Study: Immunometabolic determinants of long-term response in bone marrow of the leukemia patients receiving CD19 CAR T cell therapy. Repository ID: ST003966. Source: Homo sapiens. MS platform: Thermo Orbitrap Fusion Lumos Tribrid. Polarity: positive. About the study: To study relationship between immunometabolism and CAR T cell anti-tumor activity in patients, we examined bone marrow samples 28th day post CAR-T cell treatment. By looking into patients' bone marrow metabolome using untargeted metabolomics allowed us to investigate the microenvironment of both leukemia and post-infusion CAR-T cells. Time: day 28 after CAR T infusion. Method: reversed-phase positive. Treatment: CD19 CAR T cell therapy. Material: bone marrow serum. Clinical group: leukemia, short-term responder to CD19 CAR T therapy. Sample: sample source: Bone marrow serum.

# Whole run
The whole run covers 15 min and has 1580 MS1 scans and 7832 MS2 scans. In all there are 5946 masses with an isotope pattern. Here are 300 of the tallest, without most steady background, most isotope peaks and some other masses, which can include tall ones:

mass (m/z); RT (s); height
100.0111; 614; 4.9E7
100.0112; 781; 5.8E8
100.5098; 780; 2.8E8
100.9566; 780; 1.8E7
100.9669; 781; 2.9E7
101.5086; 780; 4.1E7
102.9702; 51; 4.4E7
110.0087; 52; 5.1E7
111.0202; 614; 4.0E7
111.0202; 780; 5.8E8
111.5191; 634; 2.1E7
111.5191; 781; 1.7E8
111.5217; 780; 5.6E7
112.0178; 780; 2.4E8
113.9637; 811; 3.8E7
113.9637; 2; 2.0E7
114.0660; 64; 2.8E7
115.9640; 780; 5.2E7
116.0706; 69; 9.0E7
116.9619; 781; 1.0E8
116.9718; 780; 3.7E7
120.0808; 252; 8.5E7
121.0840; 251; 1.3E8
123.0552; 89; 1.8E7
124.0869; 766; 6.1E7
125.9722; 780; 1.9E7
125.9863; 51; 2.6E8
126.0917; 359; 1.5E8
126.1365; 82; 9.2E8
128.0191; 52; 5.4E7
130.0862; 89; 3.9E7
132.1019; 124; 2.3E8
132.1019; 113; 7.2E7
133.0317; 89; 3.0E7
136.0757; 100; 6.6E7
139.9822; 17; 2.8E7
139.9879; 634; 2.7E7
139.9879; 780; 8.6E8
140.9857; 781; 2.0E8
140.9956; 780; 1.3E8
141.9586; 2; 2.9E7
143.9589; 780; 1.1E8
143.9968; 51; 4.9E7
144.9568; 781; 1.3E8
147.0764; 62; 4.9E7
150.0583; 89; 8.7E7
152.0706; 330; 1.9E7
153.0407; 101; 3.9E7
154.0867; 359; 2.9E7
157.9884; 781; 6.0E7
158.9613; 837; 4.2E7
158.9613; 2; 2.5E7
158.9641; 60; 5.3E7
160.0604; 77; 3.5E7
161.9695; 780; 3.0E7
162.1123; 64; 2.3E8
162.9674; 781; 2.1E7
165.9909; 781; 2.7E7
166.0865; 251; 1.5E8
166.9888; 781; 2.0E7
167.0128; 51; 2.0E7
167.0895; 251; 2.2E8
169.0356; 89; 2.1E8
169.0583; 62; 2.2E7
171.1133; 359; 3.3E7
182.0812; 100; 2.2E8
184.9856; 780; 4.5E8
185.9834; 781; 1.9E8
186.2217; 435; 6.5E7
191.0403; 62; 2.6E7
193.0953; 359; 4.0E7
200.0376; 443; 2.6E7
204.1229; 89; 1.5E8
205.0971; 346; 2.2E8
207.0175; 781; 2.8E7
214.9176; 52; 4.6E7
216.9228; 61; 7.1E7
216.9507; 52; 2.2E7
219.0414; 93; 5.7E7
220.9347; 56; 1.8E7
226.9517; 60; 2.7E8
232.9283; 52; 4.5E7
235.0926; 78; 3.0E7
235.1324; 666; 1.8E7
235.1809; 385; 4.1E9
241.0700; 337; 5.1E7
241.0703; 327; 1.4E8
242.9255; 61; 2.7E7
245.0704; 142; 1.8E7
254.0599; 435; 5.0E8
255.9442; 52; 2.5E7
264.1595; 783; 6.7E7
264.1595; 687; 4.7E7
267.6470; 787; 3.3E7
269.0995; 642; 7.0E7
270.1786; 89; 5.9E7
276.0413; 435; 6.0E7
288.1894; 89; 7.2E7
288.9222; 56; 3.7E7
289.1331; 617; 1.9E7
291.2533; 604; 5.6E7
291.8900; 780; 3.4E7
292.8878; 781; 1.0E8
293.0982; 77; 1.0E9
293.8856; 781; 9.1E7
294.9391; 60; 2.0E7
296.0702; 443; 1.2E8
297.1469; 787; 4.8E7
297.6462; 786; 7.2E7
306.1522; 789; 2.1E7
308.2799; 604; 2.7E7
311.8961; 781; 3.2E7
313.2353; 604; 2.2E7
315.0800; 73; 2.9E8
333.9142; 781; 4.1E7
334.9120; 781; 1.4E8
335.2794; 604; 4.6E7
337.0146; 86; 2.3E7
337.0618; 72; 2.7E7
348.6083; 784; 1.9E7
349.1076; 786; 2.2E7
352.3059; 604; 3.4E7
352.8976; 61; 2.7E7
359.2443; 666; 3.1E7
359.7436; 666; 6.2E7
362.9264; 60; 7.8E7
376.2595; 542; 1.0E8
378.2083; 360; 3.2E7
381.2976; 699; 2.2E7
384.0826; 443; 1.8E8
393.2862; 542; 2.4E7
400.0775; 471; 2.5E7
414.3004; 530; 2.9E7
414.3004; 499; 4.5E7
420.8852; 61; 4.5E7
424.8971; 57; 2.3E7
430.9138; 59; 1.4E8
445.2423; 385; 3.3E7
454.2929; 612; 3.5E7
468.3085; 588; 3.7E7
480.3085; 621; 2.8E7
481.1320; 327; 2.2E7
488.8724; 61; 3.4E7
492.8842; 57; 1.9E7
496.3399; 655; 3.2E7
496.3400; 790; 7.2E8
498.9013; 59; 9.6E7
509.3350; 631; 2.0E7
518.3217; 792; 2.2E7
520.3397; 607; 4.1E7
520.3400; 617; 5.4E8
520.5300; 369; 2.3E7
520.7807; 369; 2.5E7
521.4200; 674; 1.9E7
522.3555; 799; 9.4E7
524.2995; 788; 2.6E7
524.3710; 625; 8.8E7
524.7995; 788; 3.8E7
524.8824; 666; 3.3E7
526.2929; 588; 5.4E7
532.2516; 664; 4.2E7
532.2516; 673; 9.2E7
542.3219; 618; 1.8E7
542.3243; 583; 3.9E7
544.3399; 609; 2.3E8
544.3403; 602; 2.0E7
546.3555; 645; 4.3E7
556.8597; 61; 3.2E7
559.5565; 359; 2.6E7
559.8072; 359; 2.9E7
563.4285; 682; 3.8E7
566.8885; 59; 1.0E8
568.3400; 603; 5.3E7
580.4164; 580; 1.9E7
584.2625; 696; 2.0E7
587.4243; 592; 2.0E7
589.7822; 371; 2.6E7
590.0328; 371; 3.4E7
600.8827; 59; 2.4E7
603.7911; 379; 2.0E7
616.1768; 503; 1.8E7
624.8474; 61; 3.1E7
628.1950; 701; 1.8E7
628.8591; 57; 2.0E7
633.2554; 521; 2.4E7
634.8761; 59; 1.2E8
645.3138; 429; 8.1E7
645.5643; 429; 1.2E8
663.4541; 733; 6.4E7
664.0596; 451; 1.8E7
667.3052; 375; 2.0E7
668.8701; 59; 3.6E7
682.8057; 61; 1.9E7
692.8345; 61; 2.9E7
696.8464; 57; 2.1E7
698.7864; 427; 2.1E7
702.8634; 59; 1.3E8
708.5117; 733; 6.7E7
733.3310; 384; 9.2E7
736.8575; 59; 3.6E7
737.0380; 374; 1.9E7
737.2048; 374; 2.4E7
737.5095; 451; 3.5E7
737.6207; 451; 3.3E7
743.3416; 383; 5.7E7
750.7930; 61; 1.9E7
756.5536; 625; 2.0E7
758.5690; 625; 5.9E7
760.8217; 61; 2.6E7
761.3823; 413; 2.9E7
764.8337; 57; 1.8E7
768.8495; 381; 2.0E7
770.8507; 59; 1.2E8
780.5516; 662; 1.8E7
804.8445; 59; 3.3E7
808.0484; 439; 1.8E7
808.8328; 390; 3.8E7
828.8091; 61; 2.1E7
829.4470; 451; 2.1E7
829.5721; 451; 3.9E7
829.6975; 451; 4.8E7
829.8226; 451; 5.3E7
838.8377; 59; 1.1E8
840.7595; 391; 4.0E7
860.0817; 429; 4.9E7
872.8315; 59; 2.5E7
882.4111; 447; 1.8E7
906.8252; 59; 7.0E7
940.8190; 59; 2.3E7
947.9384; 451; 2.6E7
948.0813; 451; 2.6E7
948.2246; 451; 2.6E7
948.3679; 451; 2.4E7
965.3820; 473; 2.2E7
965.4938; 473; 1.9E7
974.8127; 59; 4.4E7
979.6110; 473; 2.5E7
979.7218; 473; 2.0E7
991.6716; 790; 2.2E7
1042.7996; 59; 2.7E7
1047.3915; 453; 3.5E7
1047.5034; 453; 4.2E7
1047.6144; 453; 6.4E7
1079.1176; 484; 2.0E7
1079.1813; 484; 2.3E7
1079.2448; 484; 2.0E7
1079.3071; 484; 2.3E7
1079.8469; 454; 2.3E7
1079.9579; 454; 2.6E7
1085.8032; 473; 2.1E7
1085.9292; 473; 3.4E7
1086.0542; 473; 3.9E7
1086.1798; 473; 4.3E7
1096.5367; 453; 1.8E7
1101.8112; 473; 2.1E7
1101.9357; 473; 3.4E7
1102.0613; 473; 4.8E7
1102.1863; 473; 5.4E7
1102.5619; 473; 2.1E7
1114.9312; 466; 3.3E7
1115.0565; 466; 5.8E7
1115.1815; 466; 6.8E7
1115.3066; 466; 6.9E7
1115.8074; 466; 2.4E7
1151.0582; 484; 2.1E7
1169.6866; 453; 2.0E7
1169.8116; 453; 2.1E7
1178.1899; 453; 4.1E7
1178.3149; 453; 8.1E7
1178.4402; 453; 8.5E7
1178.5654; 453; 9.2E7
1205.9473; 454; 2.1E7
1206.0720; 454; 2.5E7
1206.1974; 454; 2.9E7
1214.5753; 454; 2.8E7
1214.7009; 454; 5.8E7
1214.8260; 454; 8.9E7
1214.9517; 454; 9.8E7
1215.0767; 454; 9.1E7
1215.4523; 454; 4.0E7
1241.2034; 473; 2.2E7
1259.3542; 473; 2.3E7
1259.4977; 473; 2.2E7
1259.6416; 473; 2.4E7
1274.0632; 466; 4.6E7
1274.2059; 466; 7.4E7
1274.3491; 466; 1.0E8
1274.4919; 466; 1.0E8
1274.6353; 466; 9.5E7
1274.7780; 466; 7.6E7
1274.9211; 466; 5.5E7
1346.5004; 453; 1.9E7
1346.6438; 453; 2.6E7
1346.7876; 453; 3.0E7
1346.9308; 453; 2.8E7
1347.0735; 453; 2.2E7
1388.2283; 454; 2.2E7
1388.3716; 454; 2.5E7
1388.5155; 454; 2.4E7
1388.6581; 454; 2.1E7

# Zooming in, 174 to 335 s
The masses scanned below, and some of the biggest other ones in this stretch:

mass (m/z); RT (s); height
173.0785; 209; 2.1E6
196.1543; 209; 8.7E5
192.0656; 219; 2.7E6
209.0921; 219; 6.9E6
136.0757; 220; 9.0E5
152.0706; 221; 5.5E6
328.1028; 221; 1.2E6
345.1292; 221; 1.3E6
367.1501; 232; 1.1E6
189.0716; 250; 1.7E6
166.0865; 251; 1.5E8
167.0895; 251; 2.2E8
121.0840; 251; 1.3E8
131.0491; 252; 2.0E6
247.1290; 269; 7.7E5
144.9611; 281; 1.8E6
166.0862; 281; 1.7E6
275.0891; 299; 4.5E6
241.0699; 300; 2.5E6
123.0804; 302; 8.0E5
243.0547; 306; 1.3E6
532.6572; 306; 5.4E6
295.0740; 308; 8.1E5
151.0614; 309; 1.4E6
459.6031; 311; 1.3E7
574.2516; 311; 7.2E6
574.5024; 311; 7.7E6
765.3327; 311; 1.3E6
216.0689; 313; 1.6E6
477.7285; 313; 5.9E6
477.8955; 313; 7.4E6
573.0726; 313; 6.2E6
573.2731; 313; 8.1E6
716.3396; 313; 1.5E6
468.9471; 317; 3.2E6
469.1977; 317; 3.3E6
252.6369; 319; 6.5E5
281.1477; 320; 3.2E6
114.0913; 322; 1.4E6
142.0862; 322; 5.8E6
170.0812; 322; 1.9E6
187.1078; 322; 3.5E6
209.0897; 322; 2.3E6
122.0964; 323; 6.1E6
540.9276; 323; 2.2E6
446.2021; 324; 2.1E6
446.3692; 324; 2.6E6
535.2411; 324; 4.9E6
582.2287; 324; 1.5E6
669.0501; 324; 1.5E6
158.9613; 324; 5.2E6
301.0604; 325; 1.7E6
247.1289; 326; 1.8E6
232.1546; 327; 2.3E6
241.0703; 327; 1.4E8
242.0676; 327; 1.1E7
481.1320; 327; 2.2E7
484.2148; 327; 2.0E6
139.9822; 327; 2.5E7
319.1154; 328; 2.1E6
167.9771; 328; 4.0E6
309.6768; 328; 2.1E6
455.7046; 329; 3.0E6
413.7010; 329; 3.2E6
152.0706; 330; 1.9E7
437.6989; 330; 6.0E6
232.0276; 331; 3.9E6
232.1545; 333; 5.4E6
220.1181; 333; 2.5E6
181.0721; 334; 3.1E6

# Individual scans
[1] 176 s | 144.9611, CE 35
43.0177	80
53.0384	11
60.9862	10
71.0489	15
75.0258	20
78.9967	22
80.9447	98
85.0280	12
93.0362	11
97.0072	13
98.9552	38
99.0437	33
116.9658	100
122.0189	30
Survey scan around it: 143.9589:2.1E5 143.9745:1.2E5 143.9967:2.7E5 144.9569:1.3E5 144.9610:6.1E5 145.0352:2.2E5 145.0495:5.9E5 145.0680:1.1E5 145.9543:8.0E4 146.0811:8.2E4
Mass differences fit CO to 116.9658, CH2O2 to 98.9552, CH2O2 + H2O to 80.9447. No confident formula. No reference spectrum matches. The spectrum may be mixed.

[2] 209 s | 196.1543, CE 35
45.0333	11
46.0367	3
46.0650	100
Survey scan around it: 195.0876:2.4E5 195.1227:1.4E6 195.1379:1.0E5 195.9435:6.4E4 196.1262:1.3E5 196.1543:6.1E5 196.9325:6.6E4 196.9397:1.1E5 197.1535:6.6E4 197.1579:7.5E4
Fragments with one fitting formula: 46.0650 C2H8N+. No confident formula. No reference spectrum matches.

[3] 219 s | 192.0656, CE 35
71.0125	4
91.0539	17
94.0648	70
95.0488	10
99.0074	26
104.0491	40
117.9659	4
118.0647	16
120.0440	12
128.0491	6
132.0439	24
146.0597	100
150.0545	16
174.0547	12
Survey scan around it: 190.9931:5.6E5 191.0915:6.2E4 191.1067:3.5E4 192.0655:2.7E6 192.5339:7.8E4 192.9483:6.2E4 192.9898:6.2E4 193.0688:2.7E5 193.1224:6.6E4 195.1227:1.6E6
C10H10NO3+; most likely C10H9NO3 as [M+H]+. No structure assigned.
Possible structures for C10H9NO3 [M+H]+ (probability): 4-anilino-4-oxobut-2-enoic acid, O=C(O)C=CC(=O)Nc1ccccc1 21%; Kynurenine Yellow, O=C1CC(C(=O)O)Nc2ccccc21 6%; 4-(4-aminophenyl)-4-oxobut-2-enoic acid, Nc1ccc(C(=O)C=CC(=O)O)cc1 5%; 3-hydroxy-3,4-dihydro-1H-1-benzazepine-2,5-dione, O=C1CC(O)C(=O)Nc2ccccc21 3%; 4-(2-aminophenyl)-4-oxobut-2-enoic acid, Nc1ccccc1C(=O)C=CC(=O)O 3%; not listed 62%
Assigned peaks: 71.0125 C3H3O2+ loss of C7H7NO; 91.0539 C7H7+ loss of C3H3NO3; 94.0648 C6H8N+ loss of C4H2O3; 95.0488 C6H7O+ loss of C4H3NO2; 99.0074 C4H3O3+ loss of C6H7N; 104.0491 C7H6N+ loss of C3H4O3; 118.0647 C8H8N+ loss of C2H2O3; 120.0440 C7H6NO+ loss of C3H4O2; 128.0491 C9H6N+ loss of CH2O2 + H2O; 132.0439 C8H6NO+ loss of C2H4O2; 146.0597 C9H8NO+ loss of CH2O2; 150.0545 C8H8NO2+ loss of C2H2O; 174.0547 C10H8NO2+ loss of H2O

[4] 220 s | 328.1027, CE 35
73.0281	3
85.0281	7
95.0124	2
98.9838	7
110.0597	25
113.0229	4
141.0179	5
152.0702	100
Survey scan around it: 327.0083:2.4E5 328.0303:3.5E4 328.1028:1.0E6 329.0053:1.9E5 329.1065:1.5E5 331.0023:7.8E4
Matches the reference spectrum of Acetaminophen glucuronide. Formula C14H17NO8, ion [M+H]+, structure CC(=O)Nc1ccc(OC2OC(C(=O)O)C(O)C(O)C2O)cc1. Regioisomers cannot be ruled out by MS2. (Organic oxygen compounds > Organooxygen compounds).
Assigned peaks: 73.0281 C3H5O2+; 85.0281 C4H5O2+; 95.0124 C5H3O2+; 110.0597 C6H8NO+; 113.0229 C5H5O3+; 141.0179 C6H5O4+ loss of C8H13NO4; 152.0702 C8H10NO2+ loss of C6H8O6

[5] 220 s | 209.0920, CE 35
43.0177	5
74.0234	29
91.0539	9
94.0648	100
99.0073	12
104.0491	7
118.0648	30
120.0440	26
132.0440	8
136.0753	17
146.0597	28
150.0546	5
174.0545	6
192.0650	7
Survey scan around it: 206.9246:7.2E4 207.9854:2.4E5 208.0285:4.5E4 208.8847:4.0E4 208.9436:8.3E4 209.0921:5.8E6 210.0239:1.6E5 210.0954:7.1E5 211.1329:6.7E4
C10H12N2O3, seen as [M+H]+. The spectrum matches Kynurenine, Nc1ccccc1C(=O)CC(N)C(=O)O (MSI level 2). Belongs to Organic oxygen compounds > Organooxygen compounds.
Assigned peaks: 43.0177 C2H3O+ loss of C8H10N2O2; 74.0234 C2H4NO2+ loss of C8H9NO; 91.0539 C7H7+ loss of C3H6N2O3; 94.0648 C6H8N+ from *c1ccccc1N; 99.0073 C4H3O3+ loss of C6H10N2; 104.0491 C7H6N+ loss of C3H7NO3; 118.0648 C8H8N+ loss of C2H5NO3; 120.0440 C7H6NO+ from *C(=O)c1ccccc1N; 132.0440 C8H6NO+ loss of C2H7NO2; 136.0753 C8H10NO+ from *CC(=O)c1ccccc1N; 146.0597 C9H8NO+ loss of CH5NO2; 150.0546 C8H8NO2+ loss of C2H5NO; 174.0545 C10H8NO2+ loss of H2O + NH3; 192.0650 C10H10NO3+ loss of NH3

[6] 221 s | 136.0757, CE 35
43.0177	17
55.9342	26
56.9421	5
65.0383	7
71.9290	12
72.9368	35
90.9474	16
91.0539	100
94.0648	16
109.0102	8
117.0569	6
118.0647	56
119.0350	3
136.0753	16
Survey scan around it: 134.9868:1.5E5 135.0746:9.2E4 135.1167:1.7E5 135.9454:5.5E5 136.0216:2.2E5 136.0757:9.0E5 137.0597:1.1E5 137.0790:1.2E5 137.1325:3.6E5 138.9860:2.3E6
Appears at about the same time as scan 5, which has this ion among its fragments, so it may be a piece broken off in the ion source. From this scan alone: The ion is C8H10NO+. Possibly formed in the source.
Assigned peaks: 43.0177 C2H3O+ loss of C6H7N; 65.0383 C5H5+ loss of C3H5NO; 91.0539 C7H7+ loss of CH3NO; 94.0648 C6H8N+ loss of C2H2O; 118.0647 C8H8N+ loss of H2O; 136.0753 C8H10NO+ (precursor)

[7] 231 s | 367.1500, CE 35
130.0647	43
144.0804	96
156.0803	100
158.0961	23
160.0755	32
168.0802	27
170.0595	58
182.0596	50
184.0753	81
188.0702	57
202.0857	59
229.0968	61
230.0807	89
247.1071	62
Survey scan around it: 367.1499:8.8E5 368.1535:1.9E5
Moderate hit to 1-beta-D-Glucopyranosyl-L-tryptophan, NC(Cc1cn(C2OC(CO)C(O)C(O)C2O)c2ccccc12)C(=O)O; C17H22N2O7 as [M+H]+. The formula is firmer than the structure. Belongs to Nucleoside and nucleotide analogues.
Assigned peaks: 130.0647 C9H8N+; 144.0804 C10H10N+; 156.0803 C11H10N+; 158.0961 C11H12N+; 160.0755 C10H10NO+; 168.0802 C12H10N+ loss of C5H13NO7; 170.0595 C11H8NO+ loss of C6H15NO6; 182.0596 C12H8NO+; 184.0753 C12H10NO+ loss of C5H13NO6; 188.0702 C11H10NO2+ loss of C6H13NO5; 202.0857 C12H12NO2+ loss of C5H11NO5; 229.0968 C13H13N2O2+ loss of C4H10O5; 230.0807 C13H12NO3+ loss of C4H11NO4

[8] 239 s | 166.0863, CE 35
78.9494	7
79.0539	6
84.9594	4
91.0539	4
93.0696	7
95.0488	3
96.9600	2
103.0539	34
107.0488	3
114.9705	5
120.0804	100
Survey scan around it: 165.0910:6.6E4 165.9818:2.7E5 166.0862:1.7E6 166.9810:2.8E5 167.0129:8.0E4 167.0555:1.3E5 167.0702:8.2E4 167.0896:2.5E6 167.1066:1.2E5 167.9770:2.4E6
Neutral formula C9H11NO2 ([M+H]+); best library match Phenylalanine, SMILES NC(Cc1ccccc1)C(=O)O.
Assigned peaks: 79.0539 C6H7+ from *c1ccccc1; 91.0539 C7H7+ benzyl/tropylium; 93.0696 C7H9+ from *Cc1ccccc1; 95.0488 C6H7O+ loss of C3H5NO; 103.0539 C8H7+ loss of CH5NO2; 107.0488 C7H7O+ loss of C2H5NO; 120.0804 C8H10N+ phenylalanine immonium

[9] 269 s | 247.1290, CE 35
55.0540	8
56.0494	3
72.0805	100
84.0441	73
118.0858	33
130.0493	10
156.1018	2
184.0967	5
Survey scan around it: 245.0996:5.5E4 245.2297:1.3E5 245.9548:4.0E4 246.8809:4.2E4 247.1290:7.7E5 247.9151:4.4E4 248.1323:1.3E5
Likely gamma-glutamylvaline, CC(C)C(NC(=O)CCC(N)C(=O)O)C(=O)O (C10H18N2O5, [M+H]+).
Possible structures for C10H18N2O5 [M+H]+ (probability): gamma-glutamylvaline, CC(C)C(NC(=O)CCC(N)C(=O)O)C(=O)O 71%; 2-amino-5-[[(1S)-1-carboxybutyl]amino]-5-oxopentanoic acid, CCCC(NC(=O)CCC(N)C(=O)O)C(=O)O 4%; not listed 25%
Assigned peaks: 55.0540 C4H7+ loss of C6H12N2O5; 72.0805 C4H10N+ valine immonium; 84.0441 C4H6NO+ loss of C6H13NO4; 118.0858 C5H12NO2+ from *NC(C(=O)O)C(C)C; 130.0493 C5H8NO3+ from *C(=O)CCC(N)C(=O)O; 184.0967 C9H14NO3+ loss of CH5NO2

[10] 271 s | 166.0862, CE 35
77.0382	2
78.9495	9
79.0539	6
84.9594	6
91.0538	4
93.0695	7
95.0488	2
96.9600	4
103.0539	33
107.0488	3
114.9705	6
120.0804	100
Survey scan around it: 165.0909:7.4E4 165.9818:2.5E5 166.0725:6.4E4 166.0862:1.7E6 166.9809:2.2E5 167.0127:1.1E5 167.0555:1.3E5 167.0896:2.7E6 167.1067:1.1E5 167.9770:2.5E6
[M+H]+ of Phenylalanine (C9H11NO2); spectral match. c1(CC(N)C(=O)O)ccccc1. Class: Organic acids and derivatives > Carboxylic acids and derivatives.
Assigned peaks: 79.0539 C6H7+ from *c1ccccc1; 91.0538 C7H7+ benzyl/tropylium; 93.0695 C7H9+ from *Cc1ccccc1; 95.0488 C6H7O+ loss of C3H5NO; 103.0539 C8H7+ loss of CH5NO2; 107.0488 C7H7O+ loss of C2H5NO; 120.0804 C8H10N+ phenylalanine immonium

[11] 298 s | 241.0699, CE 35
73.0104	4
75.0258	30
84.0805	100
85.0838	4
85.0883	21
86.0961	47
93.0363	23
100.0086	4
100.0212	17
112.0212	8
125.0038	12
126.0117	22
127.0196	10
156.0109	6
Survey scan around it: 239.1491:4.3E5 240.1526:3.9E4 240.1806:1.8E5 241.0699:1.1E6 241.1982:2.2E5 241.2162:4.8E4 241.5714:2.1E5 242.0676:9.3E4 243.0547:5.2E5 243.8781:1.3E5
No confident formula. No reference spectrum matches.

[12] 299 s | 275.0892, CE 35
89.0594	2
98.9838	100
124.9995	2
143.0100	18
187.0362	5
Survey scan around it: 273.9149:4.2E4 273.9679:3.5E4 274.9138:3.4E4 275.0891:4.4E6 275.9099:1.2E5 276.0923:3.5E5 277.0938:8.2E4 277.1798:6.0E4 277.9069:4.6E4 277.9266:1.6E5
C8H20O8P+; most likely C8H19O8P as [M+H]+. No structure assigned. Likely class: Organic phosphoric acids and derivatives.
Possible structures for C8H19O8P [M+H]+ (probability): O=P(O)(OCCOCCO)OCCOCCO (in silico) 8%; O=P(OCCO)(OCCO)OCCOCCO (in silico) 8%; not listed 84%
Assigned peaks: 98.9838 H4O4P+ loss of C8H16O4; 143.0100 C2H8O5P+ loss of C6H12O3; 187.0362 C4H12O6P+ loss of C4H8O2

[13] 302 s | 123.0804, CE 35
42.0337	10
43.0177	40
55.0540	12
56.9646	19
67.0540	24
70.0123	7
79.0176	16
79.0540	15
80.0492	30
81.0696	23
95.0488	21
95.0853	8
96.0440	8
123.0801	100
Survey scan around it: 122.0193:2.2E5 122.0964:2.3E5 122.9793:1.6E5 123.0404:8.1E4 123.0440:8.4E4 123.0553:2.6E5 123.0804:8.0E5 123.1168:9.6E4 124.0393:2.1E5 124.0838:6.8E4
The ion is C8H11O+.
Assigned peaks: 43.0177 C2H3O+ loss of C6H8; 55.0540 C4H7+ loss of C4H4O; 67.0540 C5H7+ loss of C3H4O; 79.0176 C5H3O+ loss of C3H8; 79.0540 C6H7+ loss of C2H4O; 81.0696 C6H9+ loss of C2H2O; 95.0488 C6H7O+ loss of C2H4; 95.0853 C7H11+ loss of CO; 123.0801 C8H11O+ (precursor)

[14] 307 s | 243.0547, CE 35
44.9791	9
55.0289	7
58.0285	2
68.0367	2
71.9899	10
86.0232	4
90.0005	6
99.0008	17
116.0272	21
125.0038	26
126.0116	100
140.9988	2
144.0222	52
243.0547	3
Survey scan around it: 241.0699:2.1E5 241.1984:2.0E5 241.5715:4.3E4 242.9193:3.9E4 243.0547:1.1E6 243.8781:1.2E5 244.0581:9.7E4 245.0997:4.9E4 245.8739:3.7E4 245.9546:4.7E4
[M+H]+ of C8H10N4O3S; a weak lead is CON=C(C(=O)NCC=O)c1csc(N)n1 or something close to it.
Possible structures for C8H10N4O3S [M+H]+ (probability): CON=C(C(=O)NCC=O)c1csc(N)n1 37%; not listed 63%
Assigned peaks: 44.9791 CHS+ loss of C7H10N4O3; 55.0289 C2H3N2+ loss of C6H8N2O3S; 71.9899 C2H2NS+ loss of C6H9N3O3; 86.0232 C3H4NO2+ loss of C5H7N3OS; 90.0005 C2H4NOS+ loss of C6H7N3O2; 99.0008 C3H3N2S+ loss of C5H8N2O3; 116.0272 C3H6N3S+ loss of C5H5NO3; 125.0038 C4H3N3S+•; 126.0116 C4H4N3S+ loss of C4H7NO3; 144.0222 C4H6N3OS+ loss of C4H5NO2; 243.0547 C8H11N4O3S+ (precursor)

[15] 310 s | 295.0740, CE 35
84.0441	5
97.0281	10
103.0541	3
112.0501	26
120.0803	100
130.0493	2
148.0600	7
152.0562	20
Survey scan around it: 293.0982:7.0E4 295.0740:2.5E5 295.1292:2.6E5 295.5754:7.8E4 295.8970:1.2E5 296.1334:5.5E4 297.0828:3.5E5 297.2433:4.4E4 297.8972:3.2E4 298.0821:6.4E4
Fragments with one fitting formula: 120.0803 C8H10N+, 112.0501 C4H6N3O+, 97.0281 C5H5O2+, 84.0441 C4H6NO+. Possible markers: 120.0803 (phenylalanine immonium). No confident formula. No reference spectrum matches. The spectrum may be mixed.

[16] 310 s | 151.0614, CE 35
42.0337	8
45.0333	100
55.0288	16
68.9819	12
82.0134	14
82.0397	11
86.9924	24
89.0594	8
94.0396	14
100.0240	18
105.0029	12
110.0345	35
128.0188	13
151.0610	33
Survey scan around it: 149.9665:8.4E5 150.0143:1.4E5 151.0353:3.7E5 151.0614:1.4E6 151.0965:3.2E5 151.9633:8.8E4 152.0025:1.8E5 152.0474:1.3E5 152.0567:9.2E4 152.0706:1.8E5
The ion is C6H7N4O+. Likely class: Imidazopyrimidines.
Assigned peaks: 42.0337 C2H4N+ loss of C4H3N3O; 45.0333 C2H5O+ loss of C4H2N4; 55.0288 C2H3N2+ loss of C4H4N2O; 82.0397 C3H4N3+ loss of C3H3NO; 94.0396 C4H4N3+ loss of C2H3NO; 110.0345 C4H4N3O+ loss of C2H3N; 151.0610 C6H7N4O+ (precursor)

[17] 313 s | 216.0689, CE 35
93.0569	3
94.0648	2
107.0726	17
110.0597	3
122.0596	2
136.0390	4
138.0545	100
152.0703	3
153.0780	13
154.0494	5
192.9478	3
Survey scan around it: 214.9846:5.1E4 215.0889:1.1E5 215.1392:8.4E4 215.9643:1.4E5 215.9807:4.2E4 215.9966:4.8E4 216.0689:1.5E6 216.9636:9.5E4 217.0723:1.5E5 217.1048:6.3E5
C9H14NO3S+; most likely C9H13NO3S as [M+H]+. No structure assigned. Likely class: Pyridines and derivatives.
Possible structures for C9H13NO3S [M+H]+ (probability): 3,4-dimethoxy-2-(methylsulfinylmethyl)pyridine, COc1ccnc(CS(C)=O)c1OC 36%; not listed 64%
Assigned peaks: 107.0726 C7H9N+•; 136.0390 C7H6NO2+; 138.0545 C7H8NO2+ loss of C2H6OS; 153.0780 C8H11NO2+•; 154.0494 C7H8NO3+ loss of C2H6S

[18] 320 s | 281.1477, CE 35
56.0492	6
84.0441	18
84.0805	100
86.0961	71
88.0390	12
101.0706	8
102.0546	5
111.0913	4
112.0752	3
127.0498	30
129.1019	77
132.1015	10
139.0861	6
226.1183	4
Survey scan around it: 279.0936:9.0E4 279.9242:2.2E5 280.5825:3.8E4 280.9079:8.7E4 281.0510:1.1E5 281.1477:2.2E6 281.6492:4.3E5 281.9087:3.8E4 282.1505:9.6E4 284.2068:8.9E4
Fragments with one fitting formula: 139.0861 C7H11N2O+, 132.1015 C6H14NO2+, 129.1019 C6H13N2O+, 127.0498 C5H7N2O2+, 102.0546 C4H8NO2+, 101.0706 C4H9N2O+, 88.0390 C3H6NO2+, 86.0961 C5H12N+, 84.0805 C5H10N+, 84.0441 C4H6NO+, 56.0492 C3H6N+. Possible markers: 86.0961 (leucine or isoleucine immonium), 84.0805 (lysine or pipecolate immonium), 84.0441 (glutamate or glutamine fragment). No confident formula. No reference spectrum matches.

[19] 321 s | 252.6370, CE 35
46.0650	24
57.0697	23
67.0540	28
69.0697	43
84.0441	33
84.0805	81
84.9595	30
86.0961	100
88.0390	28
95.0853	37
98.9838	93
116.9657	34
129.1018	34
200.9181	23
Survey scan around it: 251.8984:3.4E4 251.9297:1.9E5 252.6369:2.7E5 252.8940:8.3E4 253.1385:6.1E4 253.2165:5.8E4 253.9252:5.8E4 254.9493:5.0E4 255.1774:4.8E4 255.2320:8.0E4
Fragments with one fitting formula: 46.0650 C2H8N+. No confident formula. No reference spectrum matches. The spectrum may be mixed.

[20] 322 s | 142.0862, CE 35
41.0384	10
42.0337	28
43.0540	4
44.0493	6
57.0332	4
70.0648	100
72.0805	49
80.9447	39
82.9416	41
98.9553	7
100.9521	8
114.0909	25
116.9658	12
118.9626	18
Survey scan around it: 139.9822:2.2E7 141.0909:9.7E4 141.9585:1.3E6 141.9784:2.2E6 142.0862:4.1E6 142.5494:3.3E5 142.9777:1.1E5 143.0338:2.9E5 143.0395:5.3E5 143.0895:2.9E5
The ion is C7H12NO2+.
Assigned peaks: 41.0384 C3H5+ loss of C4H7NO2; 42.0337 C2H4N+ loss of C5H8O2; 44.0493 C2H6N+ loss of C5H6O2; 57.0332 C3H5O+ loss of C4H7NO; 70.0648 C4H8N+ loss of C3H4O2; 72.0805 C4H10N+ loss of C3H2O2; 114.0909 C6H12NO+ loss of CO

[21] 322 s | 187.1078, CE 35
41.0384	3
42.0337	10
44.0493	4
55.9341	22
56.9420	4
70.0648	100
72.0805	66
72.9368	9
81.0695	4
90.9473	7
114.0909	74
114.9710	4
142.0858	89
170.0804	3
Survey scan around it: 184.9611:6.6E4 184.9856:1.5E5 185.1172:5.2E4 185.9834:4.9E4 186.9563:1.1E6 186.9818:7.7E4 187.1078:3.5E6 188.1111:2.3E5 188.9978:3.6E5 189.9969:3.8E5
C8H15N2O3+; most likely C8H14N2O3 as [M+H]+. No structure assigned. Likely class: Carboxylic acids and derivatives.
Assigned peaks: 42.0337 C2H4N+ loss of C6H11NO3; 44.0493 C2H6N+ loss of C6H9NO3; 70.0648 C4H8N+ loss of C4H7NO3; 72.0805 C4H10N+ loss of C4H5NO3; 81.0695 C6H9+ loss of C2H6N2O3; 114.0909 C6H12NO+ loss of C2H3NO2; 142.0858 C7H12NO2+ loss of CH3NO

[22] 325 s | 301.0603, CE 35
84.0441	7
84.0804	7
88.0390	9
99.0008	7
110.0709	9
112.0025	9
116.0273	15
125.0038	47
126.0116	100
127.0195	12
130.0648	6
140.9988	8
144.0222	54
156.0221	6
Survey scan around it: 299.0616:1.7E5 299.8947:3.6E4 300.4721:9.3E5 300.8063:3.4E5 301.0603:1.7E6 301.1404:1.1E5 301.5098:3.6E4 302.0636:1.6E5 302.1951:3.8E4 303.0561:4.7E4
C10H13N4O5S+; most likely C10H12N4O5S as [M+H]+. No structure assigned.
Assigned peaks: 84.0441 C4H6NO+; 84.0804 C5H10N+; 88.0390 C3H6NO2+; 99.0008 C3H3N2S+; 110.0709 C5H8N3+ loss of C5H5NO5S; 112.0025 C4H2NO3+ loss of C6H11N3O2S; 116.0273 C3H6N3S+ loss of C7H7NO5; 125.0038 C4H3N3S+•; 126.0116 C4H4N3S+ loss of C6H9NO5; 127.0195 C4H5N3S+•; 130.0648 C9H8N+ loss of CH5N3O5S; 144.0222 C4H6N3OS+ loss of C6H7NO4; 156.0221 C5H6N3OS+ loss of C5H7NO4

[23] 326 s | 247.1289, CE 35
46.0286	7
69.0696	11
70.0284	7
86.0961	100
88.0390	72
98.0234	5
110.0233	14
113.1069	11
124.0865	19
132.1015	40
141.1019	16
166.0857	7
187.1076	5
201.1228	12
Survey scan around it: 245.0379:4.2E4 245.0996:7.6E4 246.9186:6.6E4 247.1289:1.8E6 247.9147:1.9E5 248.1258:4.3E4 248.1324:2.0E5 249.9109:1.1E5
[M+H]+ of C10H18N2O5. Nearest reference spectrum aspartylleucine, CC(C)CC(NC(=O)C(N)CC(=O)O)C(=O)O; the fit is partial, so an isomer is as likely.
Assigned peaks: 69.0696 C5H9+ loss of C5H10N2O5; 70.0284 C3H4NO+ loss of C7H15NO4; 86.0961 C5H12N+ loss of C5H7NO5; 88.0390 C3H6NO2+ loss of C7H13NO3; 98.0234 C4H4NO2+ loss of C6H15NO3; 110.0233 C5H4NO2+; 113.1069 C6H13N2+ loss of C4H6O5; 132.1015 C6H14NO2+ loss of C4H5NO3; 141.1019 C7H13N2O+ loss of C3H6O4; 166.0857 C9H12NO2+; 187.1076 C8H15N2O3+ loss of C2H4O2; 201.1228 C9H17N2O3+ loss of CH2O2

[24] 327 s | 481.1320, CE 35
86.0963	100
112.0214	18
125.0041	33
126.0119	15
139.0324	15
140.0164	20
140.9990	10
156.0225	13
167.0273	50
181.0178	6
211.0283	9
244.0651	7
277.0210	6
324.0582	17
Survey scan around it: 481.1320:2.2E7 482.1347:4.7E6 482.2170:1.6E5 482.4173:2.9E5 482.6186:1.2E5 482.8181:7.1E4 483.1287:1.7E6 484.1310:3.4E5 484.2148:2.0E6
The ion is C19H25N6O5S2+. Likely class: Lactams.
Assigned peaks: 86.0963 C5H12N+; 112.0214 C5H6NS+; 125.0041 C4H3N3S+•; 126.0119 C4H4N3S+; 139.0324 C6H7N2S+; 140.0164 C6H6NOS+; 140.9990 C4H3N3OS+•; 156.0225 C5H6N3OS+; 167.0273 C7H7N2OS+; 181.0178 C6H5N4OS+; 277.0210 C11H9N4OS2+; 324.0582 C12H14N5O2S2+ loss of C7H11NO3

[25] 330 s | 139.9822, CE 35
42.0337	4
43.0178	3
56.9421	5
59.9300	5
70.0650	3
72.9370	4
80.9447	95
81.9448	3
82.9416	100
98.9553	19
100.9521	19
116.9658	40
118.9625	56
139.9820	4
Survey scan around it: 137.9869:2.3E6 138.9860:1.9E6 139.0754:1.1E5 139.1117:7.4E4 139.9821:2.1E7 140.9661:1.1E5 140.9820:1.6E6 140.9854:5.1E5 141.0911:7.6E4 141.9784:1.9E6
Reads as inorganic or metal-containing ion.

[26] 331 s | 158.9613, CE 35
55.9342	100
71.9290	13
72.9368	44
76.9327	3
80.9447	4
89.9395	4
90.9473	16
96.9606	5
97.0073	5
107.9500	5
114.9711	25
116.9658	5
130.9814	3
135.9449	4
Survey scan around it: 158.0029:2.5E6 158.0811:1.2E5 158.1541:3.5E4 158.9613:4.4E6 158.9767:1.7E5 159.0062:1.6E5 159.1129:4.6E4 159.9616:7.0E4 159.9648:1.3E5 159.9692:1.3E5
Reads as salt cluster ion.

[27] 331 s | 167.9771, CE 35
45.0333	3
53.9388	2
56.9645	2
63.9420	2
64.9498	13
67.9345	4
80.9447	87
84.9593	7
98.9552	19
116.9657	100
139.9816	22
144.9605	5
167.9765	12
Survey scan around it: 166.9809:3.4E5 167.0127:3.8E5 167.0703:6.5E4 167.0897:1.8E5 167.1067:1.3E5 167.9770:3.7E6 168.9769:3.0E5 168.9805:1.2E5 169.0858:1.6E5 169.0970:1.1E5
Reads as inorganic or metal-containing ion.

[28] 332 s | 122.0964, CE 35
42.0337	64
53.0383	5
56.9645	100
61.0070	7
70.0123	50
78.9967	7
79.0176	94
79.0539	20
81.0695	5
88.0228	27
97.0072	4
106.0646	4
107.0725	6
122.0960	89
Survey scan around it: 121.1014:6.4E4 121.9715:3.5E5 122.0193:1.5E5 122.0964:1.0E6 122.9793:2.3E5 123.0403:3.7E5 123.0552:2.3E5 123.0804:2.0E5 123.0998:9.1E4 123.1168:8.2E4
The ion is C8H12N+. Much of the strong signal is not assigned to this ion.

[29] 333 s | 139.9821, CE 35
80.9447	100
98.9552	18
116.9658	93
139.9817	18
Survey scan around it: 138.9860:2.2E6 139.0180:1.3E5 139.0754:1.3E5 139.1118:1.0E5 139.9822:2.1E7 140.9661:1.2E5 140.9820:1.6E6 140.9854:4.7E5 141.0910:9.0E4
Reads as inorganic or metal-containing ion.

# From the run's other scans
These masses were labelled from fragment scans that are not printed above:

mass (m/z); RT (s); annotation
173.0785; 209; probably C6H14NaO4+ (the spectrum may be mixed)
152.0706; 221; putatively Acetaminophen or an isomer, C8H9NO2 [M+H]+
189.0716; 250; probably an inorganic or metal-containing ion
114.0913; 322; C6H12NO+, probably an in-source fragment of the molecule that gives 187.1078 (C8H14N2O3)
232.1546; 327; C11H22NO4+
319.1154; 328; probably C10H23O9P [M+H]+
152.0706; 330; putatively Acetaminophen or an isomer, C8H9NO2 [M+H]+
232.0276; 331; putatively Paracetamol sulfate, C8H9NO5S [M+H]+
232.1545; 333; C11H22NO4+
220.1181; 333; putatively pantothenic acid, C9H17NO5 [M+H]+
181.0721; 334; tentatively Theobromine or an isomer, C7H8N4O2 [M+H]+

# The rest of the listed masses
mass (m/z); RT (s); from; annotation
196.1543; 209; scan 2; unassigned
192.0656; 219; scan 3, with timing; probably [M+H-NH3]+ of the molecule that gives 209.0921 (putatively Kynurenine)
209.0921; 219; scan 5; putatively Kynurenine, C10H12N2O3 [M+H]+
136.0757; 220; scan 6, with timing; C8H10NO+, probably an in-source fragment of the molecule that gives 209.0921 (putatively Kynurenine)
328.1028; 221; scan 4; putatively Acetaminophen glucuronide or an isomer, C14H17NO8 [M+H]+
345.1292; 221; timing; probably [M+NH4]+ of the molecule that gives 328.1028 (putatively Acetaminophen glucuronide or an isomer)
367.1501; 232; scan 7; tentatively 1-beta-D-Glucopyranosyl-L-tryptophan or an isomer, C17H22N2O7 [M+H]+
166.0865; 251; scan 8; putatively Phenylalanine, C9H11NO2 [M+H]+
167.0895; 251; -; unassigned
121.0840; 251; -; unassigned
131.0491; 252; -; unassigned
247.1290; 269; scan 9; likely gamma-glutamylvaline, C10H18N2O5 [M+H]+
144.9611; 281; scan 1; unassigned
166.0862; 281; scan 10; putatively Phenylalanine, C9H11NO2 [M+H]+
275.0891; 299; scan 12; probably C8H19O8P [M+H]+
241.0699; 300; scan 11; unassigned
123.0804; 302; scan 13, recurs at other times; C8H11O+ (perhaps background, or a peak's tail)
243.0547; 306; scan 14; tentatively CON=C(C(=O)NCC=O)c1csc(N)n1 or an isomer, C8H10N4O3S [M+H]+
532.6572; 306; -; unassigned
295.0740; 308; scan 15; unassigned
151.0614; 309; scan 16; C6H7N4O+
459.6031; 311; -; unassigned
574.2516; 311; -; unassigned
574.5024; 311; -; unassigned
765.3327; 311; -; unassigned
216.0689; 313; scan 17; probably C9H13NO3S [M+H]+
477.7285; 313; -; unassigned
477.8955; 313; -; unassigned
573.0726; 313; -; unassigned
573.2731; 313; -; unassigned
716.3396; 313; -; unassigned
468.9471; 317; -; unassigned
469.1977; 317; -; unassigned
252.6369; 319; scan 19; unassigned
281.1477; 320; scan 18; unassigned
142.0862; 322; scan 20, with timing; C7H12NO2+, probably an in-source fragment of the molecule that gives 187.1078 (C8H14N2O3)
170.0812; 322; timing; probably [M+H-NH3]+ of the molecule that gives 187.1078 (C8H14N2O3)
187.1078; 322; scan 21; probably C8H14N2O3 [M+H]+
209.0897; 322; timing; probably [M+Na]+ of the molecule that gives 187.1078 (C8H14N2O3)
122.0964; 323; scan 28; probably C8H12N+ (the spectrum may be mixed)
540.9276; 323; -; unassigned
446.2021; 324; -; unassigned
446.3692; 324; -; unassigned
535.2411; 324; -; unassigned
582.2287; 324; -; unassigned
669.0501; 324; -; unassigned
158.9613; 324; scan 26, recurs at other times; probably a salt cluster ion (perhaps background, or a peak's tail)
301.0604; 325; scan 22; probably C10H12N4O5S [M+H]+
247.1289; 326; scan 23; tentatively aspartylleucine or an isomer, C10H18N2O5 [M+H]+
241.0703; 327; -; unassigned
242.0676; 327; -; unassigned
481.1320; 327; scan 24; C19H25N6O5S2+
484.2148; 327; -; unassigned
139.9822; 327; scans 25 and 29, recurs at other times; probably an inorganic or metal-containing ion (perhaps background, or a peak's tail)
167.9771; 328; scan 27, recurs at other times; probably an inorganic or metal-containing ion (perhaps background, or a peak's tail)
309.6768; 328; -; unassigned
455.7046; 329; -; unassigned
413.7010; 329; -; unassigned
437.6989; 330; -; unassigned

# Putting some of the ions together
- At 219 s, 3 masses probably come from one molecule, putatively Kynurenine (C10H12N2O3): 209.0921 [M+H]+, 192.0656 [M+H-NH3]+ and 136.0757 fragment.
- At 221 s, 2 masses probably come from one molecule, putatively Acetaminophen glucuronide or an isomer (C14H17NO8): 328.1028 [M+H]+ and 345.1292 [M+NH4]+.
- At 322 s, 5 masses probably come from one molecule, C8H14N2O3: 187.1078 [M+H]+, 209.0897 [M+Na]+, 170.0812 [M+H-NH3]+, 114.0913 fragment and 142.0862 fragment.